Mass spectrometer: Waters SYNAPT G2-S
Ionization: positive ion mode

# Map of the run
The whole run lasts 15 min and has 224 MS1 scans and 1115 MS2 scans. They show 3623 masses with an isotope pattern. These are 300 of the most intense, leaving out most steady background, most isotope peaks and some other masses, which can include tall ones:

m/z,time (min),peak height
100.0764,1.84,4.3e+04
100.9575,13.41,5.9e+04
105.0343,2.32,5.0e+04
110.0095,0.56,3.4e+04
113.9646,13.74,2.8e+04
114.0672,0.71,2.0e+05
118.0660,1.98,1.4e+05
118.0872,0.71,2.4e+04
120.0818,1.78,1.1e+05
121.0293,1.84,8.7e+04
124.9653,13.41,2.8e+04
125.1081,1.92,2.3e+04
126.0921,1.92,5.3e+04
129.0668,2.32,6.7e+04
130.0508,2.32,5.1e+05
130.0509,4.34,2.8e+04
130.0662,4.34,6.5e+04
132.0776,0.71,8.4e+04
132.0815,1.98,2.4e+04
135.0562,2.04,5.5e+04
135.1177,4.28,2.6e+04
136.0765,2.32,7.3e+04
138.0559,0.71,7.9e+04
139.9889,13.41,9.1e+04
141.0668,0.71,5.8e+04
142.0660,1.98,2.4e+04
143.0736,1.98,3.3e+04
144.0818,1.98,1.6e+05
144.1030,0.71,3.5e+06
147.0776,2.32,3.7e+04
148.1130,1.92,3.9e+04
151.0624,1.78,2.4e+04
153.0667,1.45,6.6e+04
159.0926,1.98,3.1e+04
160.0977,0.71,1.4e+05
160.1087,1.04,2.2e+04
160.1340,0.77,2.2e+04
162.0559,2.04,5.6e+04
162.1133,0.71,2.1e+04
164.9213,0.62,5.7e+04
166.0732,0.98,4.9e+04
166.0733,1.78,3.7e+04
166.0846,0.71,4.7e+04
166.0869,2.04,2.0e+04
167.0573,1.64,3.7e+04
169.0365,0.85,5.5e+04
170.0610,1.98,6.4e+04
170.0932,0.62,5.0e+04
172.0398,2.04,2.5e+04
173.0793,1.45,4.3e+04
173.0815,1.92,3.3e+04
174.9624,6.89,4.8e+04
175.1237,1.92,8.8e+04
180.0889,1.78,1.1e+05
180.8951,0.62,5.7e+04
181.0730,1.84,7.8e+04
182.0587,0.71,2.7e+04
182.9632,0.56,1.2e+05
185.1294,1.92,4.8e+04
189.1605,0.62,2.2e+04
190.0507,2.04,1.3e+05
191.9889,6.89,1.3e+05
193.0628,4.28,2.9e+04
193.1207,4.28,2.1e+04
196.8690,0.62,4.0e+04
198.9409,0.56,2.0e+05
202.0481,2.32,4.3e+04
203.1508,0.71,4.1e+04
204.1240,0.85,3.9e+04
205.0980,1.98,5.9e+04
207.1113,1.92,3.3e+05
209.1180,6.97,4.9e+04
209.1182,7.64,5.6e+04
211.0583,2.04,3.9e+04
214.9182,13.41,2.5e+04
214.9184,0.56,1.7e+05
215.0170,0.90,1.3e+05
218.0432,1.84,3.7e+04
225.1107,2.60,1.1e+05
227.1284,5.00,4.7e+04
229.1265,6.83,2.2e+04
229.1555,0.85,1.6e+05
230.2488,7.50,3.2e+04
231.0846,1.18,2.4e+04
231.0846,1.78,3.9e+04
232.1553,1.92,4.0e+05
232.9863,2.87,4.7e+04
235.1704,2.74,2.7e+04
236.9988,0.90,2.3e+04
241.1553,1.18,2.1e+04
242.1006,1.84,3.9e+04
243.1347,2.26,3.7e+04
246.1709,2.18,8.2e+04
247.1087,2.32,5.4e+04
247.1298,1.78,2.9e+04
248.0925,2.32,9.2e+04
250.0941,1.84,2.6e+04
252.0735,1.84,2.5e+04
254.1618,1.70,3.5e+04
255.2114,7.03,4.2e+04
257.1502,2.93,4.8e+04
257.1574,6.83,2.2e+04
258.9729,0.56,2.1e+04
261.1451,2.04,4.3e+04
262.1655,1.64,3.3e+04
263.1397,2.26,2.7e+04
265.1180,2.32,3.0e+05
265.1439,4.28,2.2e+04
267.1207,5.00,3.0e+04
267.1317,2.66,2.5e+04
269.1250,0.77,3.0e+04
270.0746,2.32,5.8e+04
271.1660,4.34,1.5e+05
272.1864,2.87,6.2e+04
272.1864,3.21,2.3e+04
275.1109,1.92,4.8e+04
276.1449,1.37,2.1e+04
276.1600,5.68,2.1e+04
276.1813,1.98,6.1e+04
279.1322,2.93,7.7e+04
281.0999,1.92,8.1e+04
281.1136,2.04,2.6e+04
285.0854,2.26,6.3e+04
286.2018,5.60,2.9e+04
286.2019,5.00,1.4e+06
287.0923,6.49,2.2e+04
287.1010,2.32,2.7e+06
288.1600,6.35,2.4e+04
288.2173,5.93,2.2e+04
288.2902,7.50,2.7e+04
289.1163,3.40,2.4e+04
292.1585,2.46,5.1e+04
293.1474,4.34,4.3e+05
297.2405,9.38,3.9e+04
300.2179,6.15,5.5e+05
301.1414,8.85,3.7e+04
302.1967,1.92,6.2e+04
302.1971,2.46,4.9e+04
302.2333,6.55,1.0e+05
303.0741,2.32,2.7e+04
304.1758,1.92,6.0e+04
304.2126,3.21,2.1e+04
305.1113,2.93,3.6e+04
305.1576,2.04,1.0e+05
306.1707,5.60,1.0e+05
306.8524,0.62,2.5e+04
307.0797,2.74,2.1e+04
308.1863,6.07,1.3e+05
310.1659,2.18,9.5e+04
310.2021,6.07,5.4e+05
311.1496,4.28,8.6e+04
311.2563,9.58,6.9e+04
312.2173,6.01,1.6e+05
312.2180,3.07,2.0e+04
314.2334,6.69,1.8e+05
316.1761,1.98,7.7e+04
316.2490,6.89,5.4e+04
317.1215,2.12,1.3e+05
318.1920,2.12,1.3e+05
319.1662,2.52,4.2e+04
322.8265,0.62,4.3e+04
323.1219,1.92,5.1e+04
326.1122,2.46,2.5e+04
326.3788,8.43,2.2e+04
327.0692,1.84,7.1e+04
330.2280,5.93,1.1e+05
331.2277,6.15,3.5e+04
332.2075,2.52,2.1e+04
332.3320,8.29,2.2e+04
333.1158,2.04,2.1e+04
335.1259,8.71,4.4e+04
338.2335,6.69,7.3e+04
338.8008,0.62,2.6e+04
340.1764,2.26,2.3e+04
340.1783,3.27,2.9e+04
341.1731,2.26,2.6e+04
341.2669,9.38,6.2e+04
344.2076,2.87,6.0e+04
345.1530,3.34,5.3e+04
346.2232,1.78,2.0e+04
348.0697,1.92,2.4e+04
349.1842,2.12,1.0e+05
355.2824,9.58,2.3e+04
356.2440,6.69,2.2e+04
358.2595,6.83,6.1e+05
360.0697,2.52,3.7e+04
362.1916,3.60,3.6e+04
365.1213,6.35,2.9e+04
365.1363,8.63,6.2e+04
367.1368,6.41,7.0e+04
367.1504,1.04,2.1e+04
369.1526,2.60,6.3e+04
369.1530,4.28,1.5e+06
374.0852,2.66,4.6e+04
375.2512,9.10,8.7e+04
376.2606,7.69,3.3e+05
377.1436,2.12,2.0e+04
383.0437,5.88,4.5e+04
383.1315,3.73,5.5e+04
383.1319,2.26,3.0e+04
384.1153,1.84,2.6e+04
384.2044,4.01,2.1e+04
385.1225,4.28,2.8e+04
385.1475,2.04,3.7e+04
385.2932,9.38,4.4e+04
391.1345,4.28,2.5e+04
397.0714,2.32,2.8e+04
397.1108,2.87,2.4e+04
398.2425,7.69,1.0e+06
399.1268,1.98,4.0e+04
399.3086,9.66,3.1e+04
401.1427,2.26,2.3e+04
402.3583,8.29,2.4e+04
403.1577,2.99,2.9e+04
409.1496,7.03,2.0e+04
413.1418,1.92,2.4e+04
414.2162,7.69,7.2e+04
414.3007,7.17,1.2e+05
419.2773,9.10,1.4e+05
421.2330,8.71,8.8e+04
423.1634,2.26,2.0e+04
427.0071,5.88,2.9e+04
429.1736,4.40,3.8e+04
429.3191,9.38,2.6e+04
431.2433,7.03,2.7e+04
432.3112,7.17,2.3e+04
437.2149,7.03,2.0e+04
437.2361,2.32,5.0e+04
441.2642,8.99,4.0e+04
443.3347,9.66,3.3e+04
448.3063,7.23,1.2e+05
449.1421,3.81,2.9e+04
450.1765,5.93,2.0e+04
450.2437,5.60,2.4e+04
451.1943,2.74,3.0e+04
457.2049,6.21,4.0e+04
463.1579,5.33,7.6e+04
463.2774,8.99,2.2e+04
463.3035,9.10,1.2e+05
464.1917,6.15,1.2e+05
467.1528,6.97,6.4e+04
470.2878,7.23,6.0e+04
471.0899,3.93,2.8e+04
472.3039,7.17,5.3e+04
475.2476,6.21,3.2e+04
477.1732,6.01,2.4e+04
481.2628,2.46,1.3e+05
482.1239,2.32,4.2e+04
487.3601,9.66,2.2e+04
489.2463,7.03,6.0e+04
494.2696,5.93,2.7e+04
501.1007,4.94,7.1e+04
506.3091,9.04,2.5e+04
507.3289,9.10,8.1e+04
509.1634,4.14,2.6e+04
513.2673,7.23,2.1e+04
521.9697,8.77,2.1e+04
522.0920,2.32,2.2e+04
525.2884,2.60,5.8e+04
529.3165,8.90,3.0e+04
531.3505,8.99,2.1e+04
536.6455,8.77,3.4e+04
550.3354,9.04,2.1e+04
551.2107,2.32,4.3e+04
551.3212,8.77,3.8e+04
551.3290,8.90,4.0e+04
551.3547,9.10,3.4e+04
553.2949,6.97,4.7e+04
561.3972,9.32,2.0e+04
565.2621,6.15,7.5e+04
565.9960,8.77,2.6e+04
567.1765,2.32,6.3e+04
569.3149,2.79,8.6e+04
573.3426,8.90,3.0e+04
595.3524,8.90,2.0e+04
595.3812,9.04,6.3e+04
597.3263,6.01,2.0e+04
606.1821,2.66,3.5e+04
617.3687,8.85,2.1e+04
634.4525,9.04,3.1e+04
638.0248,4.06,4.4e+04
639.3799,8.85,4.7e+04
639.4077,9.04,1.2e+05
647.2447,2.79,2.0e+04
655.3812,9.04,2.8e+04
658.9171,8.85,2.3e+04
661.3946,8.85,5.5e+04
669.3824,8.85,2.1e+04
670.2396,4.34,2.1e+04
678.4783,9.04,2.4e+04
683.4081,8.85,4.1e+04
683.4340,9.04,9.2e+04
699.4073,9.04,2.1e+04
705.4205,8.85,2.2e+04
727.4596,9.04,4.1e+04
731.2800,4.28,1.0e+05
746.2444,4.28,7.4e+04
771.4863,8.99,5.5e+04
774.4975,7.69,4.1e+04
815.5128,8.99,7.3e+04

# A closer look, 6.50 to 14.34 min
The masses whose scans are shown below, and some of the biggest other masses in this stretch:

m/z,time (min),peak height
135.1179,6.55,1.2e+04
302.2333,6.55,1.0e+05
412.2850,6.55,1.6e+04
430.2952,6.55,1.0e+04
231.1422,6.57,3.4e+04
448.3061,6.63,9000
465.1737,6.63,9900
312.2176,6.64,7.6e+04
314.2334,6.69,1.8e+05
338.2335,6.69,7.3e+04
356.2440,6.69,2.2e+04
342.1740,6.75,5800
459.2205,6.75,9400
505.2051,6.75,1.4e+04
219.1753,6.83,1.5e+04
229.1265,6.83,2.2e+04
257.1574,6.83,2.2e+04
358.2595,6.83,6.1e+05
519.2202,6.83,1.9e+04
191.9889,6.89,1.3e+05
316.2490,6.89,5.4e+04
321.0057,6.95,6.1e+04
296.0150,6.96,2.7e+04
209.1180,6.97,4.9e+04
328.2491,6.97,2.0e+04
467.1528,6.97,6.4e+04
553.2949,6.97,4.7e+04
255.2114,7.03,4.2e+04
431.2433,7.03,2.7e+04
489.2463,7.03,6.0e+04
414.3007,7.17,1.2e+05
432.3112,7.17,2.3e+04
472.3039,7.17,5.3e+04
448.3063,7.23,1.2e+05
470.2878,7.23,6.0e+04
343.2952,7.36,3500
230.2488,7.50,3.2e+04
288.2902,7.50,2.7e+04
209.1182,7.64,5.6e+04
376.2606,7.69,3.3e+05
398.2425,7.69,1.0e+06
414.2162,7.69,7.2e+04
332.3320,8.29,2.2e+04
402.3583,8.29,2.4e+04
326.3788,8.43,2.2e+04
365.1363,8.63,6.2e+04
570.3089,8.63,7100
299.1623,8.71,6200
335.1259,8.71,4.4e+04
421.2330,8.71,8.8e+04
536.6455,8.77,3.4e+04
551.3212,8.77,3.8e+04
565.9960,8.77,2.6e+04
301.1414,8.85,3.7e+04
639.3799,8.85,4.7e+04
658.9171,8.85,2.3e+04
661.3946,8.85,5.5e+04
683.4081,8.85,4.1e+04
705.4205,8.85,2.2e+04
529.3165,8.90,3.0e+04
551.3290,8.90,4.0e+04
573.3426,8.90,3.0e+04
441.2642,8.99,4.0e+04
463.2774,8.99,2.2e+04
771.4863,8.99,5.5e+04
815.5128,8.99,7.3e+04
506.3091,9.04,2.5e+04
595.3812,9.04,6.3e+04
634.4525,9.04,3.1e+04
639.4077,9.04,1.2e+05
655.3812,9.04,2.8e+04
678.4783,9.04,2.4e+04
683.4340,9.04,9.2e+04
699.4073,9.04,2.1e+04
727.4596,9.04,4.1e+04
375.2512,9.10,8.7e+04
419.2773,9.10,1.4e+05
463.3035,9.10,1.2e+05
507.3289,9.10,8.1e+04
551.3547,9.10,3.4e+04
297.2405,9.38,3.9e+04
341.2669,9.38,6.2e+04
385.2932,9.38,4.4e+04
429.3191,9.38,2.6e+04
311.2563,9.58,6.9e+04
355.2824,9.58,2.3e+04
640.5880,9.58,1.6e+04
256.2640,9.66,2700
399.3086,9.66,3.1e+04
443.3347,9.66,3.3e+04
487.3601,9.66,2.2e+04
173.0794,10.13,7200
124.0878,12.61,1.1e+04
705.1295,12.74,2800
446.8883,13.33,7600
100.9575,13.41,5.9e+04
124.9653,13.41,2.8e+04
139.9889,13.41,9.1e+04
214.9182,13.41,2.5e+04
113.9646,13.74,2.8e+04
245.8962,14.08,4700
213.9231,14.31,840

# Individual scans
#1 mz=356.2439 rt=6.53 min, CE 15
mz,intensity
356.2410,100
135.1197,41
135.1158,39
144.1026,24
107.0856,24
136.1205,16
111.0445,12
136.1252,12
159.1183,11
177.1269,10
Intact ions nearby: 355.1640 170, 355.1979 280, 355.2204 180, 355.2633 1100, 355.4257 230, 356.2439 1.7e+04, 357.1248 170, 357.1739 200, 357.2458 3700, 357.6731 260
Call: Low-mass fragments fit 107.0856 C8H11+.

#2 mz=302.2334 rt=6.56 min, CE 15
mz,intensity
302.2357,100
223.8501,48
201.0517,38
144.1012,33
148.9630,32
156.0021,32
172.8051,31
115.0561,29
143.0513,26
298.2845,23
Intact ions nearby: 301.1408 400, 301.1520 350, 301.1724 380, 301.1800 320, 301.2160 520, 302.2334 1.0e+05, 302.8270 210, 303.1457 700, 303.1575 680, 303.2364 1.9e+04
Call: Ion formula probably C16H32NO4+. A better scan would help confirm this. Some main peaks are unassigned, so the spectrum may be mixed.

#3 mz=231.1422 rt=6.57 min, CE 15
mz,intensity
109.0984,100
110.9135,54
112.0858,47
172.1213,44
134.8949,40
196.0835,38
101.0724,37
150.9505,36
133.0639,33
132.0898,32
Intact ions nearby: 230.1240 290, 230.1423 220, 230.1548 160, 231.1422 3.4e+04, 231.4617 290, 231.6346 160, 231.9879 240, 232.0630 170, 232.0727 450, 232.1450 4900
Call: Unassigned.

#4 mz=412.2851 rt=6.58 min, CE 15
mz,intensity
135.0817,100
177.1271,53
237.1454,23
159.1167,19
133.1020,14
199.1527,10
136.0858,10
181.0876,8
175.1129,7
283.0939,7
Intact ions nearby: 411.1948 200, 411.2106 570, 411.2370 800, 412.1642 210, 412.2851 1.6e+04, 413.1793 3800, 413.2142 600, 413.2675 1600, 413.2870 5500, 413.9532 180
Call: Ion formula probably C26H38NO3+.
Peak formulas, by exact mass:
m/z 133.1020 C10H13+
m/z 135.0817 C9H11O+
m/z 159.1167 C12H15+
m/z 175.1129 C12H15O+
m/z 177.1271 C12H17O+
m/z 181.0876 C10H13O3+
Structure candidates for C26H34O3 [M+NH4]+, most likely first:
C=CC(=O)Oc1c(Cc2cc(C)cc(C(C)(C)C)c2O)cc(C)cc1C(C)(C)C (0.14)
other (0.86)

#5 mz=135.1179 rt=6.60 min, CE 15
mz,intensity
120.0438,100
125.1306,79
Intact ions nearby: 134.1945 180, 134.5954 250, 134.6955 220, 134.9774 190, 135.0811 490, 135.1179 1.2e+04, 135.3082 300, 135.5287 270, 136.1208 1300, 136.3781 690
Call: Ion formula probably C10H15+. Possibly formed in the source. Some main peaks are unassigned, so the spectrum may be mixed.

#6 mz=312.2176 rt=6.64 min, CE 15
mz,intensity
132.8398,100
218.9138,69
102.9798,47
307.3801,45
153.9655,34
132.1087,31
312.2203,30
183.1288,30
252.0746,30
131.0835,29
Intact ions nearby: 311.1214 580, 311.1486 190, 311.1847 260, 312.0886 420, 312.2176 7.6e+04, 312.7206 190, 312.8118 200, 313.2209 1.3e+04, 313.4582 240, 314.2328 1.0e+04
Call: Ion formula probably C17H30NO4+. A better scan would help confirm this. Some main peaks are unassigned, so the spectrum may be mixed.

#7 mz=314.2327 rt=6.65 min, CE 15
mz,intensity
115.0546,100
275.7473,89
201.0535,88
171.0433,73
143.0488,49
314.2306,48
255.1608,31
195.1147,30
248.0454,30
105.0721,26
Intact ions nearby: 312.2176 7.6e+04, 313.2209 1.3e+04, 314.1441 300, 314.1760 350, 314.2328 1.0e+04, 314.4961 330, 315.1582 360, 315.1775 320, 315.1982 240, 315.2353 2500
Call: Ion formula probably C17H32NO4+. A better scan would help confirm this. Some main peaks are unassigned, so the spectrum may be mixed.

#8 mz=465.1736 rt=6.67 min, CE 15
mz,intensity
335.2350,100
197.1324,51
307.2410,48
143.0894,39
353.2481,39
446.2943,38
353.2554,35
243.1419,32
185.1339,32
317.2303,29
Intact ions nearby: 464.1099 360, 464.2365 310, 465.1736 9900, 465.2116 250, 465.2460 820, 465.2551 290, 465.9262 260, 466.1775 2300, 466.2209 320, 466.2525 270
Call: No confident match or formula.

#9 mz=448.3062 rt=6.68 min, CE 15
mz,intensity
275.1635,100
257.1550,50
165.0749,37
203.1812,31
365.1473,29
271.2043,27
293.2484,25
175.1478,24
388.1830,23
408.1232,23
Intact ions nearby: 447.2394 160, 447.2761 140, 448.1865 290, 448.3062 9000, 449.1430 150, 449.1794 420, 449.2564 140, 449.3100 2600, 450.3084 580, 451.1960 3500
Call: Ion formula probably C26H42NO5+. Some main peaks are unassigned, so the spectrum may be mixed.

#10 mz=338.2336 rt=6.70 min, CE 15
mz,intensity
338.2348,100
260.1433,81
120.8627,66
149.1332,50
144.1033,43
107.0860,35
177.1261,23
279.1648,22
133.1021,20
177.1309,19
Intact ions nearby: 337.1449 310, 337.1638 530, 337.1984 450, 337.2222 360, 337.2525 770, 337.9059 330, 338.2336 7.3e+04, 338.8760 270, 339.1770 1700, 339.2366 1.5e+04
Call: Ion formula probably C19H32NO4+.

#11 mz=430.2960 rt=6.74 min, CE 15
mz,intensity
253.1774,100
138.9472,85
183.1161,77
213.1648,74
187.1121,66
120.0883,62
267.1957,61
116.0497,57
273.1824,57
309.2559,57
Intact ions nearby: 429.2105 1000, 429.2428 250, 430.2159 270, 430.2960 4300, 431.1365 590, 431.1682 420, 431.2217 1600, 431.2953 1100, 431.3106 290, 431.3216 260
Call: The ion is C26H40NO4+. A better scan would help confirm this. Some main peaks are unassigned, so the spectrum may be mixed.

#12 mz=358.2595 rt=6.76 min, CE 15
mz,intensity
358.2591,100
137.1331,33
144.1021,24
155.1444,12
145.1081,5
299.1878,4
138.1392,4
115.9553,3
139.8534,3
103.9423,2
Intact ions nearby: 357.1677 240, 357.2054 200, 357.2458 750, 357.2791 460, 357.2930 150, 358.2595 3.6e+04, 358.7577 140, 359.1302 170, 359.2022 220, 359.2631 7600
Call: Precursor loses C3H9N to 299.1878. Candidate ion formulas, none certain: C19H36NO5+ 0.51. The first would be C19H35NO5 as [M+H]+. If C19H36NO5+: fragments: 299.1878 C16H27O5+, 155.1444 C10H19O+, 144.1021 C7H14NO2+, 137.1331 C10H17+.

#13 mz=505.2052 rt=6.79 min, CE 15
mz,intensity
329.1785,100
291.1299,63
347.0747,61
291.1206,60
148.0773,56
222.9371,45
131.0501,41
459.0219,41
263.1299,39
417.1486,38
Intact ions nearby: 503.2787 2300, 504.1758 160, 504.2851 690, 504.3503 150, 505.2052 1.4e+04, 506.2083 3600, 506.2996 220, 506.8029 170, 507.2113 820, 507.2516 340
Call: The ion is C24H34NaO10+. A better scan would help confirm this.

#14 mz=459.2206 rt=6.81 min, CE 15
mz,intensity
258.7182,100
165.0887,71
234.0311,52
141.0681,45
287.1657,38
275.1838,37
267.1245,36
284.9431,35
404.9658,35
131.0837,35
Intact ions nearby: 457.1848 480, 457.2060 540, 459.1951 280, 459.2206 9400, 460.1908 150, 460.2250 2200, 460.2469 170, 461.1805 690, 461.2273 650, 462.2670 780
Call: The ion is C20H36NaO10+. A better scan would help confirm this.

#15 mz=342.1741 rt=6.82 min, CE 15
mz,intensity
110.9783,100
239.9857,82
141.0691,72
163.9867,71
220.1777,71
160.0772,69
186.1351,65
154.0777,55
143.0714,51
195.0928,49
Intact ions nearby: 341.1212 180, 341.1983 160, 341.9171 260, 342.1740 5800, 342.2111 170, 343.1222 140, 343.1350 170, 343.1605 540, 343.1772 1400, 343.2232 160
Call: Ion formula probably C17H28NO4S+. A better scan would help confirm this.

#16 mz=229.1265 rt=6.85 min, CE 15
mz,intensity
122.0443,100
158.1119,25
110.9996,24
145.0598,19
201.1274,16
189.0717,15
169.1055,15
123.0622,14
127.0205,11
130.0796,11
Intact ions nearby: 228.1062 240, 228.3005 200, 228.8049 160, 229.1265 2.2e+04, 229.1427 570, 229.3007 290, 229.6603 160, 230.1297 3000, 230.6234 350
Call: Precursor loses C2H4O2 to 169.1055.

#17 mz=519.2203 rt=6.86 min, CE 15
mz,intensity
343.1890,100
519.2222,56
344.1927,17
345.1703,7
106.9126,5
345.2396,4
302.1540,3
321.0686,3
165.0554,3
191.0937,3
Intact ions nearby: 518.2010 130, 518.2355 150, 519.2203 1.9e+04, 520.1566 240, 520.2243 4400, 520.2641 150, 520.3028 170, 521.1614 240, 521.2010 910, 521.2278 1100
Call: Ion formula probably C25H36NaO10+.
Peak formulas, by exact mass:
m/z 343.1890 C19H28NaO4+
m/z 519.2222 precursor

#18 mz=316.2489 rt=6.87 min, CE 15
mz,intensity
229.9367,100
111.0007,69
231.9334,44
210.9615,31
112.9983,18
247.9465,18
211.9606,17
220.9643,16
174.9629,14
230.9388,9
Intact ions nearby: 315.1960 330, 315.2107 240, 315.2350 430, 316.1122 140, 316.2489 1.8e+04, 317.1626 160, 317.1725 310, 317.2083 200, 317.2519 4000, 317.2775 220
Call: Ion formula probably C17H34NO4+. Some main peaks are unassigned, so the spectrum may be mixed.

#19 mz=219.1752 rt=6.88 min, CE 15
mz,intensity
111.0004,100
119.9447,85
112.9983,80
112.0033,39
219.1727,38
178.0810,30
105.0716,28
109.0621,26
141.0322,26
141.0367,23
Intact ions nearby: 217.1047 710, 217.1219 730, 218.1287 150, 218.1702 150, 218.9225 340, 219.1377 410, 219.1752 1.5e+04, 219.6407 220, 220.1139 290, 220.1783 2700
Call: Ion formula probably C15H23O+. A better scan would help confirm this. Some main peaks are unassigned, so the spectrum may be mixed.

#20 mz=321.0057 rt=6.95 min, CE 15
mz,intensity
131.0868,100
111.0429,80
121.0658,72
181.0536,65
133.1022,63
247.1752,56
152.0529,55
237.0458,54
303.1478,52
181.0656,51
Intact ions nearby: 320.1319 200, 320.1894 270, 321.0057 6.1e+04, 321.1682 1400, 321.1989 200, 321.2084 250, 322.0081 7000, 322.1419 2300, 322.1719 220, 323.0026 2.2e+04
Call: Not annotated.

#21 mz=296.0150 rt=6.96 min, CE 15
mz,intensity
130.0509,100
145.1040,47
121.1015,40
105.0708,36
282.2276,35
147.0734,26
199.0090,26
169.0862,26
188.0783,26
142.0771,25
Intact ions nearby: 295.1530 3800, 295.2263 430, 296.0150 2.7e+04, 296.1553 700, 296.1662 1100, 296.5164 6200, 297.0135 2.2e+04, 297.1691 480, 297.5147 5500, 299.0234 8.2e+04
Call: No confident match or formula.

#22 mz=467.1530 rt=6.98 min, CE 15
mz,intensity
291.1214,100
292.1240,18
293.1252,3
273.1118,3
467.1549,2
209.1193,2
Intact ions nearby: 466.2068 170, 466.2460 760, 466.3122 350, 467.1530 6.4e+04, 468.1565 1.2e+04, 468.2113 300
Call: Ion formula probably C20H28NaO11+.
Peak formulas, by exact mass:
m/z 291.1214 C14H20NaO5+
m/z 467.1549 precursor

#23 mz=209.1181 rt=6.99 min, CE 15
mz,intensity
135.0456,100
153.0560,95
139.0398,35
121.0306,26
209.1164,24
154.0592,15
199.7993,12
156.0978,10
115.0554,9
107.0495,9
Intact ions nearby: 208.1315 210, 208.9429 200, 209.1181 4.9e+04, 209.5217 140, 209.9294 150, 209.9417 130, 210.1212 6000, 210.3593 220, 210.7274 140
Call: The ion is C12H17O3+. A better scan would help confirm this.

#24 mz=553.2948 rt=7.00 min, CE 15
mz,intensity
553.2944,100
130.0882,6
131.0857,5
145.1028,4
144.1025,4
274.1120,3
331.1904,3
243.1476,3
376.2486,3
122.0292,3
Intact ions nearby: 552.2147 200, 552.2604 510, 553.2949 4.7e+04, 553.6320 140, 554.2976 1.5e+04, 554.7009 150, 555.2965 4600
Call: Low-mass fragments fit 131.0857 C10H11+.

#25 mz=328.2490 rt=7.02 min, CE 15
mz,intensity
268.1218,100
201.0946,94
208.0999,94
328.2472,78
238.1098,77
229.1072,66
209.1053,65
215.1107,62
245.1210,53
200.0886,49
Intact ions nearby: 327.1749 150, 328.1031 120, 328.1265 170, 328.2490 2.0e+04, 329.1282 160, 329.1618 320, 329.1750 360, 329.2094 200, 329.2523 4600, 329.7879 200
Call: Ion formula probably C18H34NO4+. A better scan would help confirm this. Some main peaks are unassigned, so the spectrum may be mixed.

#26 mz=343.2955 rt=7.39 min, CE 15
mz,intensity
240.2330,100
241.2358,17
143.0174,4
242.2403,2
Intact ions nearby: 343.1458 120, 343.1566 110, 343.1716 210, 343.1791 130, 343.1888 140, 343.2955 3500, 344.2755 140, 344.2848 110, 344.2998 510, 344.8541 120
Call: The ion is C19H39N2O3+.
Peak formulas, by exact mass:
m/z 240.2330 C15H30NO+

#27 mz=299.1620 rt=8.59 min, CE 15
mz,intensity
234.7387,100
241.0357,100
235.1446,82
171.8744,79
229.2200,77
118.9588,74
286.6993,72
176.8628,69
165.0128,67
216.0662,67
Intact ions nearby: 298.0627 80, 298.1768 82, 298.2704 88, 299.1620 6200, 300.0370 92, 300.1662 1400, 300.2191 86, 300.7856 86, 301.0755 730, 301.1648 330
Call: Ion formula probably C19H23O3+. Possibly formed in the source. Some main peaks are unassigned, so the spectrum may be mixed.

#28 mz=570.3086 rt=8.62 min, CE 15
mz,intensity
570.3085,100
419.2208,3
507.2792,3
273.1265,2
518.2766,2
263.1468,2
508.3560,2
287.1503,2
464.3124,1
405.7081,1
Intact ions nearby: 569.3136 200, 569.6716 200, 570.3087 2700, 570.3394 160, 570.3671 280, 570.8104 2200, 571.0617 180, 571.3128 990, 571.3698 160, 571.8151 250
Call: Unassigned. The spectrum may be mixed.

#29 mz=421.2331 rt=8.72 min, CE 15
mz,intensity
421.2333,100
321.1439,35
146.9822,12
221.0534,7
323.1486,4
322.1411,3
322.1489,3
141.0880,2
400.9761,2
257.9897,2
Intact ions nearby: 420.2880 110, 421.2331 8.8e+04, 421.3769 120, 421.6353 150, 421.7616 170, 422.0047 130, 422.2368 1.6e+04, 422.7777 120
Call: Formula C18H39O7P, ion [M+Na]+. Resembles Tri(butoxyethyl)phosphate (CCCCOCCOP(=O)(OCCOCCCC)OCCOCCCC) but not peak for peak; possibly an isomer.
Peak formulas, by exact mass:
m/z 141.0880 C6H14NaO2+
m/z 146.9822 C2H5NaO4P+
m/z 321.1439 C12H27NaO6P+
m/z 421.2333 precursor

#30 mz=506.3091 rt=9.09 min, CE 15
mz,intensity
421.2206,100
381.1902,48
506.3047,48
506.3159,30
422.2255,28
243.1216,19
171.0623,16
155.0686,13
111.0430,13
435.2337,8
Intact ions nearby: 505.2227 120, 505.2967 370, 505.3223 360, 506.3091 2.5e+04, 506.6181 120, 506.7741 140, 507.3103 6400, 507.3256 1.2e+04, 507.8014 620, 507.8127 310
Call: Candidate ion formulas, none certain: C26H45NNaO7+ 0.08.

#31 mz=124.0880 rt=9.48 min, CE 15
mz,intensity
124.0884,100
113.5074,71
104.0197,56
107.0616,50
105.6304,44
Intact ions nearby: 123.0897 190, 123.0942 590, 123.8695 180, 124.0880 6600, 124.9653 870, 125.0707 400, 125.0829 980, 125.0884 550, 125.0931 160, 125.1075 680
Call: Ion formula probably C6H10N3+. A better scan would help confirm this. Some main peaks are unassigned, so the spectrum may be mixed.

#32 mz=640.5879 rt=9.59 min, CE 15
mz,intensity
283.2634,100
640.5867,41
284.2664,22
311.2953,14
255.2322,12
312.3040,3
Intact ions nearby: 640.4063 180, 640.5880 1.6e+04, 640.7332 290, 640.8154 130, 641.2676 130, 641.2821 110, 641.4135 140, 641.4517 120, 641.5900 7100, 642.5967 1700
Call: Ion formula probably C39H78NO5+.
Peak formulas, by exact mass:
m/z 255.2322 C16H31O2+
m/z 283.2634 C18H35O2+
m/z 311.2953 C20H39O2+
m/z 640.5867 precursor

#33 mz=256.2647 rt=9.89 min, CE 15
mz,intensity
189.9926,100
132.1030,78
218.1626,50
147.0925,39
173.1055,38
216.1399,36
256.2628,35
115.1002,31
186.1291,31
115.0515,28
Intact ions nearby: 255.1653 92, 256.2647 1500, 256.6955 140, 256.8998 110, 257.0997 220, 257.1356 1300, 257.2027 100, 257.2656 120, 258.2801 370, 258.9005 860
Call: Unknown. The spectrum may be mixed.

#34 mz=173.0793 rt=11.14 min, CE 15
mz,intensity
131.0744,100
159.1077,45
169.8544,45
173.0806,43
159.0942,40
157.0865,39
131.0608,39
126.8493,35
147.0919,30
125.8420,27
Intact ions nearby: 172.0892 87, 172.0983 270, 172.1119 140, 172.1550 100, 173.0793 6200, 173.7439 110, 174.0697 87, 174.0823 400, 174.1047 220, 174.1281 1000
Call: No confident match or formula.

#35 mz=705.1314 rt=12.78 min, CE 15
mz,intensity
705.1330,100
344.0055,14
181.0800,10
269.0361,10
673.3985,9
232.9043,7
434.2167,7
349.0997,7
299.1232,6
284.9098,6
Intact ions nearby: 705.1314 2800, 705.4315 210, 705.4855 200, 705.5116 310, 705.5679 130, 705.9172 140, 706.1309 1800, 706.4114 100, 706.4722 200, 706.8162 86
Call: Formula only (level 4): ion C29H33BrF3N2O10+; adduct uncertain.
Peak formulas, by exact mass:
m/z 181.0800 C6H11F2N2O2+
m/z 705.1330 precursor

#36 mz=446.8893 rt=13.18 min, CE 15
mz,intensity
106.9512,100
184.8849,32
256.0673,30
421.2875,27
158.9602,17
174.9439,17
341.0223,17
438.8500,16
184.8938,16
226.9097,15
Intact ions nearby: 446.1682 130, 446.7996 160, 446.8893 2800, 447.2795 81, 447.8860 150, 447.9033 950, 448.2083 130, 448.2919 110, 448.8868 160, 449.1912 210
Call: Likely inorganic or metal-containing ion. A better scan would help confirm this.

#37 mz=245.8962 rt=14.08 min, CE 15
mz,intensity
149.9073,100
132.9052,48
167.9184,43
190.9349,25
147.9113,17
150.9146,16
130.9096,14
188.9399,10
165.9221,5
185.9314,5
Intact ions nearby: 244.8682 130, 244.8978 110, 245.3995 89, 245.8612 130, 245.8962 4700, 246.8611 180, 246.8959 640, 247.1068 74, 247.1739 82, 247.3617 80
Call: Likely inorganic or metal-containing ion.

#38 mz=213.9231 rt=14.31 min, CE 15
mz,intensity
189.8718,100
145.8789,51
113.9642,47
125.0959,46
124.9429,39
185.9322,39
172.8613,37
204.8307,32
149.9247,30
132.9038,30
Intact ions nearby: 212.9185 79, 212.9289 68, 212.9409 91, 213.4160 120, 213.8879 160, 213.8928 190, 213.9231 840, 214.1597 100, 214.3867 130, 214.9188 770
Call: Unassigned. The spectrum may be mixed.

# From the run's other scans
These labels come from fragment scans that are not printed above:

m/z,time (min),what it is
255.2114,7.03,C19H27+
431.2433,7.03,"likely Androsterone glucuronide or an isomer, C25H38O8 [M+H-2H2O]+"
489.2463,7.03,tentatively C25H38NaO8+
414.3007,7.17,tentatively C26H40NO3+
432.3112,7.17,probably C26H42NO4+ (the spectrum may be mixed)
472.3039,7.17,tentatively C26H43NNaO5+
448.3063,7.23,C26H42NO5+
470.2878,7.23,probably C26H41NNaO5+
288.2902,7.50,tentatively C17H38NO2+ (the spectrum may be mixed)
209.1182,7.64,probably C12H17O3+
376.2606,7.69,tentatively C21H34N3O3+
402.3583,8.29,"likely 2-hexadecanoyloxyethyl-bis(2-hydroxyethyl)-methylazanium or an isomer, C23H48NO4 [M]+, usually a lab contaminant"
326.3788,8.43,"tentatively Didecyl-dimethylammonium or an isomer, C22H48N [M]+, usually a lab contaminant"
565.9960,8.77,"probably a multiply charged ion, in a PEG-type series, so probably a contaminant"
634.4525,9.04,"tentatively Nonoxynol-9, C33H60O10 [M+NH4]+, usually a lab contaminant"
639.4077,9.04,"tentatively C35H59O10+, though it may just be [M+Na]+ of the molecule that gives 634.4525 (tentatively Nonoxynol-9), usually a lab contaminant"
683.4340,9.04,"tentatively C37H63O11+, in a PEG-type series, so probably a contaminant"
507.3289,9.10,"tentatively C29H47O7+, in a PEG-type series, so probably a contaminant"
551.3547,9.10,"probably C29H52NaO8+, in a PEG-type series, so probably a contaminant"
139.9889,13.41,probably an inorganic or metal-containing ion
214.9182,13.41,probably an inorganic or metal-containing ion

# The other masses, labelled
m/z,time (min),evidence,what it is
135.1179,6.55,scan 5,tentatively C10H15+ (the spectrum may be mixed)
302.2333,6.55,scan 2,tentatively C16H32NO4+ (the spectrum may be mixed)
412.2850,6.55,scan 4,tentatively C26H38NO3+
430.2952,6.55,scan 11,probably C26H40NO4+ (the spectrum may be mixed)
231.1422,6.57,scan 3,unknown
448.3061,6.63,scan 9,tentatively C26H42NO5+ (the spectrum may be mixed)
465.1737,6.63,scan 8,unknown
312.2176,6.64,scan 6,tentatively C17H30NO4+ (the spectrum may be mixed)
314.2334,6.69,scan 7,tentatively C17H32NO4+ (the spectrum may be mixed)
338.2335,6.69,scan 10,tentatively C19H32NO4+
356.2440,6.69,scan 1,unknown
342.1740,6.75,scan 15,tentatively C17H28NO4S+
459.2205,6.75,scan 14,probably C20H36NaO10+
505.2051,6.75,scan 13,probably C24H34NaO10+
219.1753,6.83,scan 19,tentatively C15H23O+ (the spectrum may be mixed)
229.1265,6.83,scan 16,unknown
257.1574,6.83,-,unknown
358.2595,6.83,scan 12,unknown
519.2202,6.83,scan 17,tentatively C25H36NaO10+
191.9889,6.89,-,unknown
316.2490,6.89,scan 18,tentatively C17H34NO4+ (the spectrum may be mixed)
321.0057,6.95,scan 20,unknown
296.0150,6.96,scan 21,unknown
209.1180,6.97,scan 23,probably C12H17O3+
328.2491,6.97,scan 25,tentatively C18H34NO4+ (the spectrum may be mixed)
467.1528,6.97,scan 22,tentatively C20H28NaO11+
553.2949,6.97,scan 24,unknown
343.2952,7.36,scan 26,C19H39N2O3+
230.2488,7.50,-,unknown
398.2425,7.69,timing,probably [M+Na]+ of the molecule that gives 376.2606 (tentatively C21H33N3O3)
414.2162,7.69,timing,probably [M+K]+ of the molecule that gives 376.2606 (tentatively C21H33N3O3)
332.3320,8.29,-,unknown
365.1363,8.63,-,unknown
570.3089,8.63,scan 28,unknown
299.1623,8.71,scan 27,tentatively C19H23O3+ (the spectrum may be mixed)
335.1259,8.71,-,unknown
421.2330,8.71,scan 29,"tentatively Tri(butoxyethyl)phosphate or an isomer, C18H39O7P [M+Na]+, usually a lab contaminant"
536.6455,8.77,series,"likely an ethoxylated polymer, in a series with steps of C2H4O"
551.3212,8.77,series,"likely an ethoxylated polymer, in a series with steps of C2H4O"
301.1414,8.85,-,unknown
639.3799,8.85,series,"likely an ethoxylated polymer, in a series with steps of C2H4O"
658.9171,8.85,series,"likely an ethoxylated polymer, in a series with steps of C2H4O"
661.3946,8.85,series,"likely an ethoxylated polymer, in a series with steps of C2H4O"
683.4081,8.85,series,"likely an ethoxylated polymer, in a series with steps of C2H4O"
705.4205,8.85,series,"likely an ethoxylated polymer, in a series with steps of C2H4O"
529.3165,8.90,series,"likely an ethoxylated polymer, in a series with steps of C2H4O"
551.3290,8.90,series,"likely an ethoxylated polymer, in a series with steps of C2H4O"
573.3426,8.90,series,"likely an ethoxylated polymer, in a series with steps of C2H4O"
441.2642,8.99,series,"likely an ethoxylated polymer, in a series with steps of C2H4O"
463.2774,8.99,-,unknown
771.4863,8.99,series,"likely an ethoxylated polymer, in a series with steps of C2H4O"
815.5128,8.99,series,"likely an ethoxylated polymer, in a series with steps of C2H4O"
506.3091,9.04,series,"likely an ethoxylated polymer, in a series with steps of C2H4O"
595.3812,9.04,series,"likely an ethoxylated polymer, in a series with steps of C2H4O"
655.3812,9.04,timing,"probably [M+K]+ of the molecule that gives 634.4525 (tentatively Nonoxynol-9), usually a lab contaminant"
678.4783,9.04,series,"likely an ethoxylated polymer, in a series with steps of C2H4O"
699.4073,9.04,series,"likely an ethoxylated polymer, in a series with steps of C2H4O"
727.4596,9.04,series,"likely an ethoxylated polymer, in a series with steps of C2H4O"
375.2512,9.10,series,"likely an ethoxylated polymer, in a series with steps of C2H4O"
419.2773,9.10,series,"likely an ethoxylated polymer, in a series with steps of C2H4O"
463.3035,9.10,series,"likely an ethoxylated polymer, in a series with steps of C2H4O"
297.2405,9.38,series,"likely an ethoxylated polymer, in a series with steps of C2H4O"
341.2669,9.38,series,"likely an ethoxylated polymer, in a series with steps of C2H4O"
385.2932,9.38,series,"likely an ethoxylated polymer, in a series with steps of C2H4O"
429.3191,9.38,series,"likely an ethoxylated polymer, in a series with steps of C2H4O"
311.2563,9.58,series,"likely an ethoxylated polymer, in a series with steps of C2H4O"
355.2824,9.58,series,"likely an ethoxylated polymer, in a series with steps of C2H4O"
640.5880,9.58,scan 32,tentatively C39H78NO5+
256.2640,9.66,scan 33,unknown
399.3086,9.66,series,"likely an ethoxylated polymer, in a series with steps of C2H4O"
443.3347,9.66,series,"likely an ethoxylated polymer, in a series with steps of C2H4O"
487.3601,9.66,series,"likely an ethoxylated polymer, in a series with steps of C2H4O"
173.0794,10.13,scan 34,unknown
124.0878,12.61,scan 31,tentatively C6H10N3+ (the spectrum may be mixed)
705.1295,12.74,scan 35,C29H33BrF3N2O10+
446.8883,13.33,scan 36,probably an inorganic or metal-containing ion
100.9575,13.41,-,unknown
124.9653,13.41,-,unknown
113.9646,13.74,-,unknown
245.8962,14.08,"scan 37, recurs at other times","probably an inorganic or metal-containing ion (perhaps background, or a peak's tail)"
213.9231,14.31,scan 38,unknown

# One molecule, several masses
- At 7.69 min, 3 masses probably come from one molecule, C21H33N3O3: 376.2606 [M+H]+, 398.2425 [M+Na]+ and 414.2162 [M+K]+.
- At 9.04 min, 2 masses probably come from one molecule, tentatively Nonoxynol-9 (C33H60O10), usually a lab contaminant: 634.4525 [M+NH4]+ and 655.3812 [M+K]+.